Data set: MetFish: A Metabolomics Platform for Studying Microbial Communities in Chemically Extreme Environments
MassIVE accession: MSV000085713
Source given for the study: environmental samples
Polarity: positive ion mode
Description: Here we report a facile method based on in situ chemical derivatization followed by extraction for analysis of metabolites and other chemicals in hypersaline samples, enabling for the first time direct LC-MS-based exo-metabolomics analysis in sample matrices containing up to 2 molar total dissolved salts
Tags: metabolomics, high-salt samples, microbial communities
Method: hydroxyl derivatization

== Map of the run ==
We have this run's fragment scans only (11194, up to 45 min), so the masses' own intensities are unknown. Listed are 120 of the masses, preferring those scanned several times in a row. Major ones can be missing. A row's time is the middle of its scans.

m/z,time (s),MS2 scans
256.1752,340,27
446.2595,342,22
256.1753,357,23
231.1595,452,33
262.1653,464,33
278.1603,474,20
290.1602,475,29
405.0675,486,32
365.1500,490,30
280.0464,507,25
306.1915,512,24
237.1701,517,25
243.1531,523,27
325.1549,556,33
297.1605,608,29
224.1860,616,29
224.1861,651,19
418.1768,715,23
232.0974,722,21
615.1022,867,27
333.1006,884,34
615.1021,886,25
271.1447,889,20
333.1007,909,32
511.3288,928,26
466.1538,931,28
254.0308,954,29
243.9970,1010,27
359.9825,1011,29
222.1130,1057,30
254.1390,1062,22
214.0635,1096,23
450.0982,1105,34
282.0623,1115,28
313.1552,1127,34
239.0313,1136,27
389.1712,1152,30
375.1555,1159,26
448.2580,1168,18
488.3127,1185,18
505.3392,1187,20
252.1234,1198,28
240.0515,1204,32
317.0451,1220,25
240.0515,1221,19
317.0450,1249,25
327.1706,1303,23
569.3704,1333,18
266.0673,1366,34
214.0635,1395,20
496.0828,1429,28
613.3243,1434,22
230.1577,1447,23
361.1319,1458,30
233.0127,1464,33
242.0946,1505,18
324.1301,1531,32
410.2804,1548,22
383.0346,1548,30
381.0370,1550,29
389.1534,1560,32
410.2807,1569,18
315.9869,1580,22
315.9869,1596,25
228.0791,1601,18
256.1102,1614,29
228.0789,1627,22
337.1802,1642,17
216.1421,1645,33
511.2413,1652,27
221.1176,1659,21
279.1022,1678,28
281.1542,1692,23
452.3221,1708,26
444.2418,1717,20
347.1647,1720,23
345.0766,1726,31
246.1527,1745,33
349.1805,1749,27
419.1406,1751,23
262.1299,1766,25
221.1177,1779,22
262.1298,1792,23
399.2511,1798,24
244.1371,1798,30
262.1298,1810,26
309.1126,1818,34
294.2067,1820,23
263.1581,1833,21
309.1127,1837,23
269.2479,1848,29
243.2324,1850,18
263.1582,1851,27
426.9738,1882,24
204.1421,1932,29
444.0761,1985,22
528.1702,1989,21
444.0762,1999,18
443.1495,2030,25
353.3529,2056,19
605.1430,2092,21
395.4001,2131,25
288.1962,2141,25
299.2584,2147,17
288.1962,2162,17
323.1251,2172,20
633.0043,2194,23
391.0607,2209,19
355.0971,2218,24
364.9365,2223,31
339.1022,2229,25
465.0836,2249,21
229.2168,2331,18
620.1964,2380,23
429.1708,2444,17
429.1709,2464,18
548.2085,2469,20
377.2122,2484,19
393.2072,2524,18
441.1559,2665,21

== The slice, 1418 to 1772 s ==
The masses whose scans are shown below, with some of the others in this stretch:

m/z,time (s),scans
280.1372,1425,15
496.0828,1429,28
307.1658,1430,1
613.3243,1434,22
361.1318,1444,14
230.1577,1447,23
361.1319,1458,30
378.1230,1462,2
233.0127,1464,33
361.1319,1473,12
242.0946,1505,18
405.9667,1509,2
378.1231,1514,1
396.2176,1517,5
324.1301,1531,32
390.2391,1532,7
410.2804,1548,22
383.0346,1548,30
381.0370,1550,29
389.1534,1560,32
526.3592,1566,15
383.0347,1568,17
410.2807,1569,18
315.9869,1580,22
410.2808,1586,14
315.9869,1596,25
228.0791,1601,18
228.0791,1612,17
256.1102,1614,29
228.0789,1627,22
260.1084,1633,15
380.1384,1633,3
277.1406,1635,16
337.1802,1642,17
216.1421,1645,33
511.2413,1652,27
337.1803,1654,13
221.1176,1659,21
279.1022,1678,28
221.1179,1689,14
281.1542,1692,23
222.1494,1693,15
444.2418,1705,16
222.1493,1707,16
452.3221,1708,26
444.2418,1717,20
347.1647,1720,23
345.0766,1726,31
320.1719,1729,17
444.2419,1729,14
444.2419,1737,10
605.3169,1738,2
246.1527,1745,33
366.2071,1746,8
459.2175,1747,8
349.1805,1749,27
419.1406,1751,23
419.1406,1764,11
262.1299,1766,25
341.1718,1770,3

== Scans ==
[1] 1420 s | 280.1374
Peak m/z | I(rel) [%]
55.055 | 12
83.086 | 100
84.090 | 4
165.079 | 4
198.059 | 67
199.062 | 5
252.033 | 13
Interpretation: Best ion formula, uncertain: C15H22NO2S+.
Annotated peaks: 55.055: C4H7+; 83.086: C6H11+; 198.059: C9H12NO2S+

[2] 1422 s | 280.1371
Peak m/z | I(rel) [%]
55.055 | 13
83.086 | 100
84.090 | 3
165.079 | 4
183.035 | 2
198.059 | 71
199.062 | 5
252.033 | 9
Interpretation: Best ion formula, uncertain: C15H22NO2S+.
Annotated peaks: 55.055: C4H7+; 83.086: C6H11+; 198.059: C9H12NO2S+

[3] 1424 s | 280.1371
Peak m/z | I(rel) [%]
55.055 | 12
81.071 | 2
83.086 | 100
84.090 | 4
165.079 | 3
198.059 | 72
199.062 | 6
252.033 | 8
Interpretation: Best ion formula, uncertain: C15H22NO2S+.
Annotated peaks: 55.055: C4H7+; 83.086: C6H11+; 198.059: C9H12NO2S+

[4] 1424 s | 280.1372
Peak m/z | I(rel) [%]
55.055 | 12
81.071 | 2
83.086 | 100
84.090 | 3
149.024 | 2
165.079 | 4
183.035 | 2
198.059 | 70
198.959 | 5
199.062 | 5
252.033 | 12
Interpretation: Best ion formula, uncertain: C15H22NO2S+.
Annotated peaks: 55.055: C4H7+; 83.086: C6H11+; 198.059: C9H12NO2S+

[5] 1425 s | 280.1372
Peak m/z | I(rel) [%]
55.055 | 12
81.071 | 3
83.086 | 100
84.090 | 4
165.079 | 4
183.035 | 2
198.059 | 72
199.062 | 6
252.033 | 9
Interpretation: Best ion formula, uncertain: C15H22NO2S+.
Annotated peaks: 55.055: C4H7+; 83.086: C6H11+; 198.059: C9H12NO2S+

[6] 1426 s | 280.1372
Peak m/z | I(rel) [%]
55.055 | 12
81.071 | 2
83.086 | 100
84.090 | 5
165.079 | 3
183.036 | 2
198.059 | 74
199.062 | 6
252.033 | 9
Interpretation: Best ion formula, uncertain: C15H22NO2S+.
Annotated peaks: 55.055: C4H7+; 83.086: C6H11+; 198.059: C9H12NO2S+

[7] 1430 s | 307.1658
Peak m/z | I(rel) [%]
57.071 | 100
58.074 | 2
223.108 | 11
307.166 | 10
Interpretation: Best ion formula, uncertain: C16H23N2O4+.
Annotated peaks: 57.071: C4H9+; 223.108: C11H15N2O3+; 307.166: precursor

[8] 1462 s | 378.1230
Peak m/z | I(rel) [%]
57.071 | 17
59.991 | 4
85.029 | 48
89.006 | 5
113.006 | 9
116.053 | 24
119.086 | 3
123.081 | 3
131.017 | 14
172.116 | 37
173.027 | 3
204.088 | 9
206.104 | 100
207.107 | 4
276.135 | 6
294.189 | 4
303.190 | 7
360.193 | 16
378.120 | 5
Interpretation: Candidate ion formulas, none certain: C15H24NO8S+, score 0.41. Fragments with one fitting formula: 85.029 C4H5O2+, 57.071 C4H9+.

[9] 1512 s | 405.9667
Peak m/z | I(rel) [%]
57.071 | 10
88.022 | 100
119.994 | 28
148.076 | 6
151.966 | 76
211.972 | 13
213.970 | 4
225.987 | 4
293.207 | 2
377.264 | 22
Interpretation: Candidate ion formulas, none certain: C13H10Cl2N3O6S+, score 0.10.

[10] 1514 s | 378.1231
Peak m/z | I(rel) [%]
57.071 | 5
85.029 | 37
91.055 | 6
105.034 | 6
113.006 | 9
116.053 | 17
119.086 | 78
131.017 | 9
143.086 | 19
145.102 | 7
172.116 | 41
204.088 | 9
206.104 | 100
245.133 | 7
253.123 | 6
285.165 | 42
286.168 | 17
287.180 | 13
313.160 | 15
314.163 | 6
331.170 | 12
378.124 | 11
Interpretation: Fragments with one fitting formula: 145.102 C11H13+, 143.086 C11H11+, 119.086 C9H11+, 91.055 C7H7+, 85.029 C4H5O2+, 57.071 C4H9+.

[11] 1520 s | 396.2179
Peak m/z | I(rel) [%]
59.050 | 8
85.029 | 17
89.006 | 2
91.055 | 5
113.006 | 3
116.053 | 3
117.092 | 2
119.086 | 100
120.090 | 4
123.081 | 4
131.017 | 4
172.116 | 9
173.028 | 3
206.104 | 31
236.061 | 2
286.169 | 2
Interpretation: Fragments with one fitting formula: 119.086 C9H11+, 85.029 C4H5O2+, 59.050 C3H7O+.

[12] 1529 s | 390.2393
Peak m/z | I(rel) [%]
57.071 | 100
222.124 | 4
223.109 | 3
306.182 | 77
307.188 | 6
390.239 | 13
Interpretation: Candidate ion formulas, none certain: C21H32N3O4+, score 0.83. The first would be C21H31N3O4 as [M+H]+. Under C21H32N3O4+: fragments: 306.182 C16H24N3O3+, 222.124 C11H16N3O2+, 57.071 C4H9+.

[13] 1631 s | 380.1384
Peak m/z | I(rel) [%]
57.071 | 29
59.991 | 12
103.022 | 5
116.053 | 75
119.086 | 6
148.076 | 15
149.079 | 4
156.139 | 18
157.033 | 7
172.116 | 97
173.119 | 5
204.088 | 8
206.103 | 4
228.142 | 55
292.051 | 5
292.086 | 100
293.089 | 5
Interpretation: Candidate ion formulas, none certain: C15H26NO8S+, score 0.81. Under C15H26NO8S+: fragments: 292.086 C11H18NO6S+, 292.051 C10H14NO7S+, 228.142 C12H22NOS+, 206.103 C8H16NO5+, 204.088 C8H14NO5+, 172.116 C9H18NS+, 157.033 C7H9O2S+, 156.139 C9H18NO+, 119.086 C9H11+, 103.022 C4H7OS+, 57.071 C4H9+.

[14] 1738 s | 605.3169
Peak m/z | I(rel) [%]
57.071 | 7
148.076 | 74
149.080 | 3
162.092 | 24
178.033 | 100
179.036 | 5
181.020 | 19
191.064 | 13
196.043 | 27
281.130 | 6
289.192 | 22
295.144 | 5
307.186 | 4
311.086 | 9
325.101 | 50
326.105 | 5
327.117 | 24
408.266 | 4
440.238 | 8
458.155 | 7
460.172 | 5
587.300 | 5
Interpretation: Fragments with one fitting formula: 148.076 C9H10NO+, 57.071 C4H9+.

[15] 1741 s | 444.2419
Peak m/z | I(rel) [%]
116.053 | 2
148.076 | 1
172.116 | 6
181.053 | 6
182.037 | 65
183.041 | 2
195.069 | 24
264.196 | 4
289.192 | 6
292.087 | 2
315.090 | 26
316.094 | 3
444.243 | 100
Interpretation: Ion C25H35ClN3O2+, likely [M+H]+ of C25H34ClN3O2; structure open.
Annotated peaks: 181.053: C9H10ClN2+; 182.037: C9H9ClNO+; 195.069: C10H12ClN2+; 289.192: C17H25N2O2+; 444.243: precursor

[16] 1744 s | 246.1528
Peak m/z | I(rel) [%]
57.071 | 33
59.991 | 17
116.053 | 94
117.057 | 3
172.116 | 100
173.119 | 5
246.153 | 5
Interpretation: Ion C12H24NO2S+, likely [M+H]+ of C12H23NO2S; structure open.
Annotated peaks: 57.071: C4H9+; 59.991: CH2NS+; 116.053: C5H10NS+; 172.116: C9H18NS+; 246.153: precursor
Structure candidates for C12H23NO2S [M+H]+, most likely first: CCCCN(CCCC)C(=S)C(=O)OCC (in silico), p=12%; something else, p=88%

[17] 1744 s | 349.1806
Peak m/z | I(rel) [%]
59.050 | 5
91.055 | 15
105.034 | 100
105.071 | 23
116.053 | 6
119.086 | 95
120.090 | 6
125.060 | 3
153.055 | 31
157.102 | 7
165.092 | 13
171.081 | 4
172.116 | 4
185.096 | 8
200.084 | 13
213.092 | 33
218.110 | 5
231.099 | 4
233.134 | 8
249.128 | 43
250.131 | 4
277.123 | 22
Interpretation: Level 4: C23H25O3+.
Annotated peaks: 59.050: C3H7O+; 91.055: C7H7+; 105.034: C7H5O+; 105.071: C8H9+; 119.086: C9H11+; 153.055: C8H9O3+; 157.102: C12H13+; 165.092: C10H13O2+; 171.081: C12H11O+; 185.096: C13H13O+; 200.084: C13H12O2+•; 213.092: C14H13O2+; 233.134: C18H17+; 249.128: C18H17O+; 277.123: C19H17O2+

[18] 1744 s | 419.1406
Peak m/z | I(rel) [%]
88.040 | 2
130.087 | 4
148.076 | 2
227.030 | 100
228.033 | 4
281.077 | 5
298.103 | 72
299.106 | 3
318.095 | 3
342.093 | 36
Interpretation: Ion C16H21F6N2O4+, likely [M+NH4]+ of C16H17F6NO4; structure open.
Annotated peaks: 130.087: C6H12NO2+; 227.030: C6H6F3N2O4+; 281.077: C13H11F6+; 298.103: C13H14F6N+; 342.093: C14H14F6NO2+
Structure candidates for C16H17F6NO4 [M+NH4]+, most likely first: COC(=O)C(NC(=O)OCc1cc(C(F)(F)F)cc(C(F)(F)F)c1)C(C)C (in silico), p=16%; CCCC(NC(=O)OCc1cc(C(F)(F)F)cc(C(F)(F)F)c1)C(=O)OC (in silico), p=5%; something else, p=79%

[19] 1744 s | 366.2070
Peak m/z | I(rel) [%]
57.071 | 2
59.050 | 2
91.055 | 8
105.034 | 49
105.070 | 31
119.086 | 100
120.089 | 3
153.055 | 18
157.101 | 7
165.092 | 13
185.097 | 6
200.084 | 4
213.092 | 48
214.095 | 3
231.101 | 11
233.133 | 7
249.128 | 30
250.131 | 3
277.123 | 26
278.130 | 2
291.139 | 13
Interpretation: Best ion formula, uncertain: C23H28NO3+.
Annotated peaks: 91.055: C7H7+; 105.034: C7H5O+; 105.070: C8H9+; 119.086: C9H11+; 153.055: C8H9O3+; 157.101: C12H13+; 165.092: C10H13O2+; 185.097: C13H13O+; 213.092: C14H13O2+; 277.123: C19H17O2+; 291.139: C20H19O2+

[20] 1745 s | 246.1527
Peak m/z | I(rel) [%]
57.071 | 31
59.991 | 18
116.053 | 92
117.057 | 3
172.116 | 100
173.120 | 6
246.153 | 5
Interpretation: Ion C12H24NO2S+, likely [M+H]+ of C12H23NO2S; structure open.
Annotated peaks: 57.071: C4H9+; 59.991: CH2NS+; 116.053: C5H10NS+; 172.116: C9H18NS+; 246.153: precursor
Structure candidates for C12H23NO2S [M+H]+, most likely first: CCCCN(CCCC)C(=S)C(=O)OCC (in silico), p=12%; something else, p=88%

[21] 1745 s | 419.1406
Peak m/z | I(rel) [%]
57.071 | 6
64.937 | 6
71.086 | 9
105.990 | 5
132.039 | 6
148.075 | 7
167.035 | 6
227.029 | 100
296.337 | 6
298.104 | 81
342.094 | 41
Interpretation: Ion C16H21F6N2O4+, likely [M+NH4]+ of C16H17F6NO4; structure open.
Annotated peaks: 57.071: C4H9+; 71.086: C5H11+; 167.035: C8H7O4+; 227.029: C6H6F3N2O4+; 298.104: C13H14F6N+; 342.094: C14H14F6NO2+
Structure candidates for C16H17F6NO4 [M+NH4]+, most likely first: COC(=O)C(NC(=O)OCc1cc(C(F)(F)F)cc(C(F)(F)F)c1)C(C)C (in silico), p=16%; CCCC(NC(=O)OCc1cc(C(F)(F)F)cc(C(F)(F)F)c1)C(=O)OC (in silico), p=5%; something else, p=79%

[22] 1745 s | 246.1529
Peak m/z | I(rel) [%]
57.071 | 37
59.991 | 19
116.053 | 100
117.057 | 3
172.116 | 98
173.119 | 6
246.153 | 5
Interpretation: Ion C12H24NO2S+, likely [M+H]+ of C12H23NO2S; structure open.
Annotated peaks: 57.071: C4H9+; 59.991: CH2NS+; 116.053: C5H10NS+; 172.116: C9H18NS+; 246.153: precursor
Structure candidates for C12H23NO2S [M+H]+, most likely first: CCCCN(CCCC)C(=S)C(=O)OCC (in silico), p=12%; something else, p=88%

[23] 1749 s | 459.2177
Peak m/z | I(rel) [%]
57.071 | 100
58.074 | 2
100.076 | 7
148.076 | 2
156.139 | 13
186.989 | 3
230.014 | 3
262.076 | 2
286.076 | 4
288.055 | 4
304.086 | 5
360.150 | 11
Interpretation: Fragments with one fitting formula: 156.139 C9H18NO+, 100.076 C5H10NO+.

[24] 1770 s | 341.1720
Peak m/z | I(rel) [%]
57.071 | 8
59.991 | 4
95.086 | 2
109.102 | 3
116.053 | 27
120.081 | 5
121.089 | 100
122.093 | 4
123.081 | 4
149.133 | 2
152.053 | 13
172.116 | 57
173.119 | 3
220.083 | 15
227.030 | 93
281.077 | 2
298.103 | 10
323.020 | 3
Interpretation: Fragments with one fitting formula: 120.081 C8H10N+, 57.071 C4H9+.

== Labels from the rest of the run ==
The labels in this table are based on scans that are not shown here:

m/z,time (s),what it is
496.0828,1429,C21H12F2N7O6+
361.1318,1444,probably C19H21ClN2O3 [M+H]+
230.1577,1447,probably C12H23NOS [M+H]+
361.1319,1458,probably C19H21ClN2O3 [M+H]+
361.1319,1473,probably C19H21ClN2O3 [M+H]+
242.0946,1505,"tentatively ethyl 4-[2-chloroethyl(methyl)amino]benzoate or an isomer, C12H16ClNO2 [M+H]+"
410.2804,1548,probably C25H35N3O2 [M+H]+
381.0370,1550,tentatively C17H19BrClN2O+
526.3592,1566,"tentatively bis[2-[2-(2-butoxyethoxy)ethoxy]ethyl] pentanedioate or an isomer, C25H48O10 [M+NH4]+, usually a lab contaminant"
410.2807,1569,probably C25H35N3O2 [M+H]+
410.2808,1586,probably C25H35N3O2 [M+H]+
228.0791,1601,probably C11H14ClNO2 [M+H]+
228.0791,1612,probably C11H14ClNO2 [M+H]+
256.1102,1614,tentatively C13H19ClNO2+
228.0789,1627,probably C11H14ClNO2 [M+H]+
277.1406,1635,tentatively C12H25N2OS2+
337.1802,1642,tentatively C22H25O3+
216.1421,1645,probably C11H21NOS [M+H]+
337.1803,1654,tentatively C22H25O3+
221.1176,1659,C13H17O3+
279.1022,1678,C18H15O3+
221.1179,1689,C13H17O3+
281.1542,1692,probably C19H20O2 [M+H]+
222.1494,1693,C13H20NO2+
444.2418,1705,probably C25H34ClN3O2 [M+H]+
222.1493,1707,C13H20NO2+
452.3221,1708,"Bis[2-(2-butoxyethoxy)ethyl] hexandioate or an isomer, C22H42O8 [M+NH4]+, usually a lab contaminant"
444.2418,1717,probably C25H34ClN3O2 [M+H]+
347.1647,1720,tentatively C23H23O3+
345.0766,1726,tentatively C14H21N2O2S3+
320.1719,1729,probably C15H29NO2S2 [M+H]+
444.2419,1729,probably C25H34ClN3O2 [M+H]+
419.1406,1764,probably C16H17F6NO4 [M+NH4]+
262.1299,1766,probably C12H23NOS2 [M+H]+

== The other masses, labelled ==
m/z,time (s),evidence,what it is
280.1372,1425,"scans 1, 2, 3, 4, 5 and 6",tentatively C15H22NO2S+
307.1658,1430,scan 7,tentatively C16H23N2O4+
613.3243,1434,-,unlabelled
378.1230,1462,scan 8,unlabelled
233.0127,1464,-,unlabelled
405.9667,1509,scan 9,unlabelled
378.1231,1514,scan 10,unlabelled
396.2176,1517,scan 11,unlabelled
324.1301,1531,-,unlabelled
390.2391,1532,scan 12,unlabelled
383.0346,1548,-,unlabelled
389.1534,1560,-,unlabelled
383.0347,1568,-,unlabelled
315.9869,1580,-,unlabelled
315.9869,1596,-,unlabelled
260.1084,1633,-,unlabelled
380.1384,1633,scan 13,unlabelled
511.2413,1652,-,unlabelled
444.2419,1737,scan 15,probably C25H34ClN3O2 [M+H]+
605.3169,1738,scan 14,unlabelled
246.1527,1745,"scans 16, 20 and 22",probably C12H23NO2S [M+H]+
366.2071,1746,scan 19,tentatively C23H28NO3+
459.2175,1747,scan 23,unlabelled
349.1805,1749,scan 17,C23H25O3+
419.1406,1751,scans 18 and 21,probably C16H17F6NO4 [M+NH4]+
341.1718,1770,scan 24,unlabelled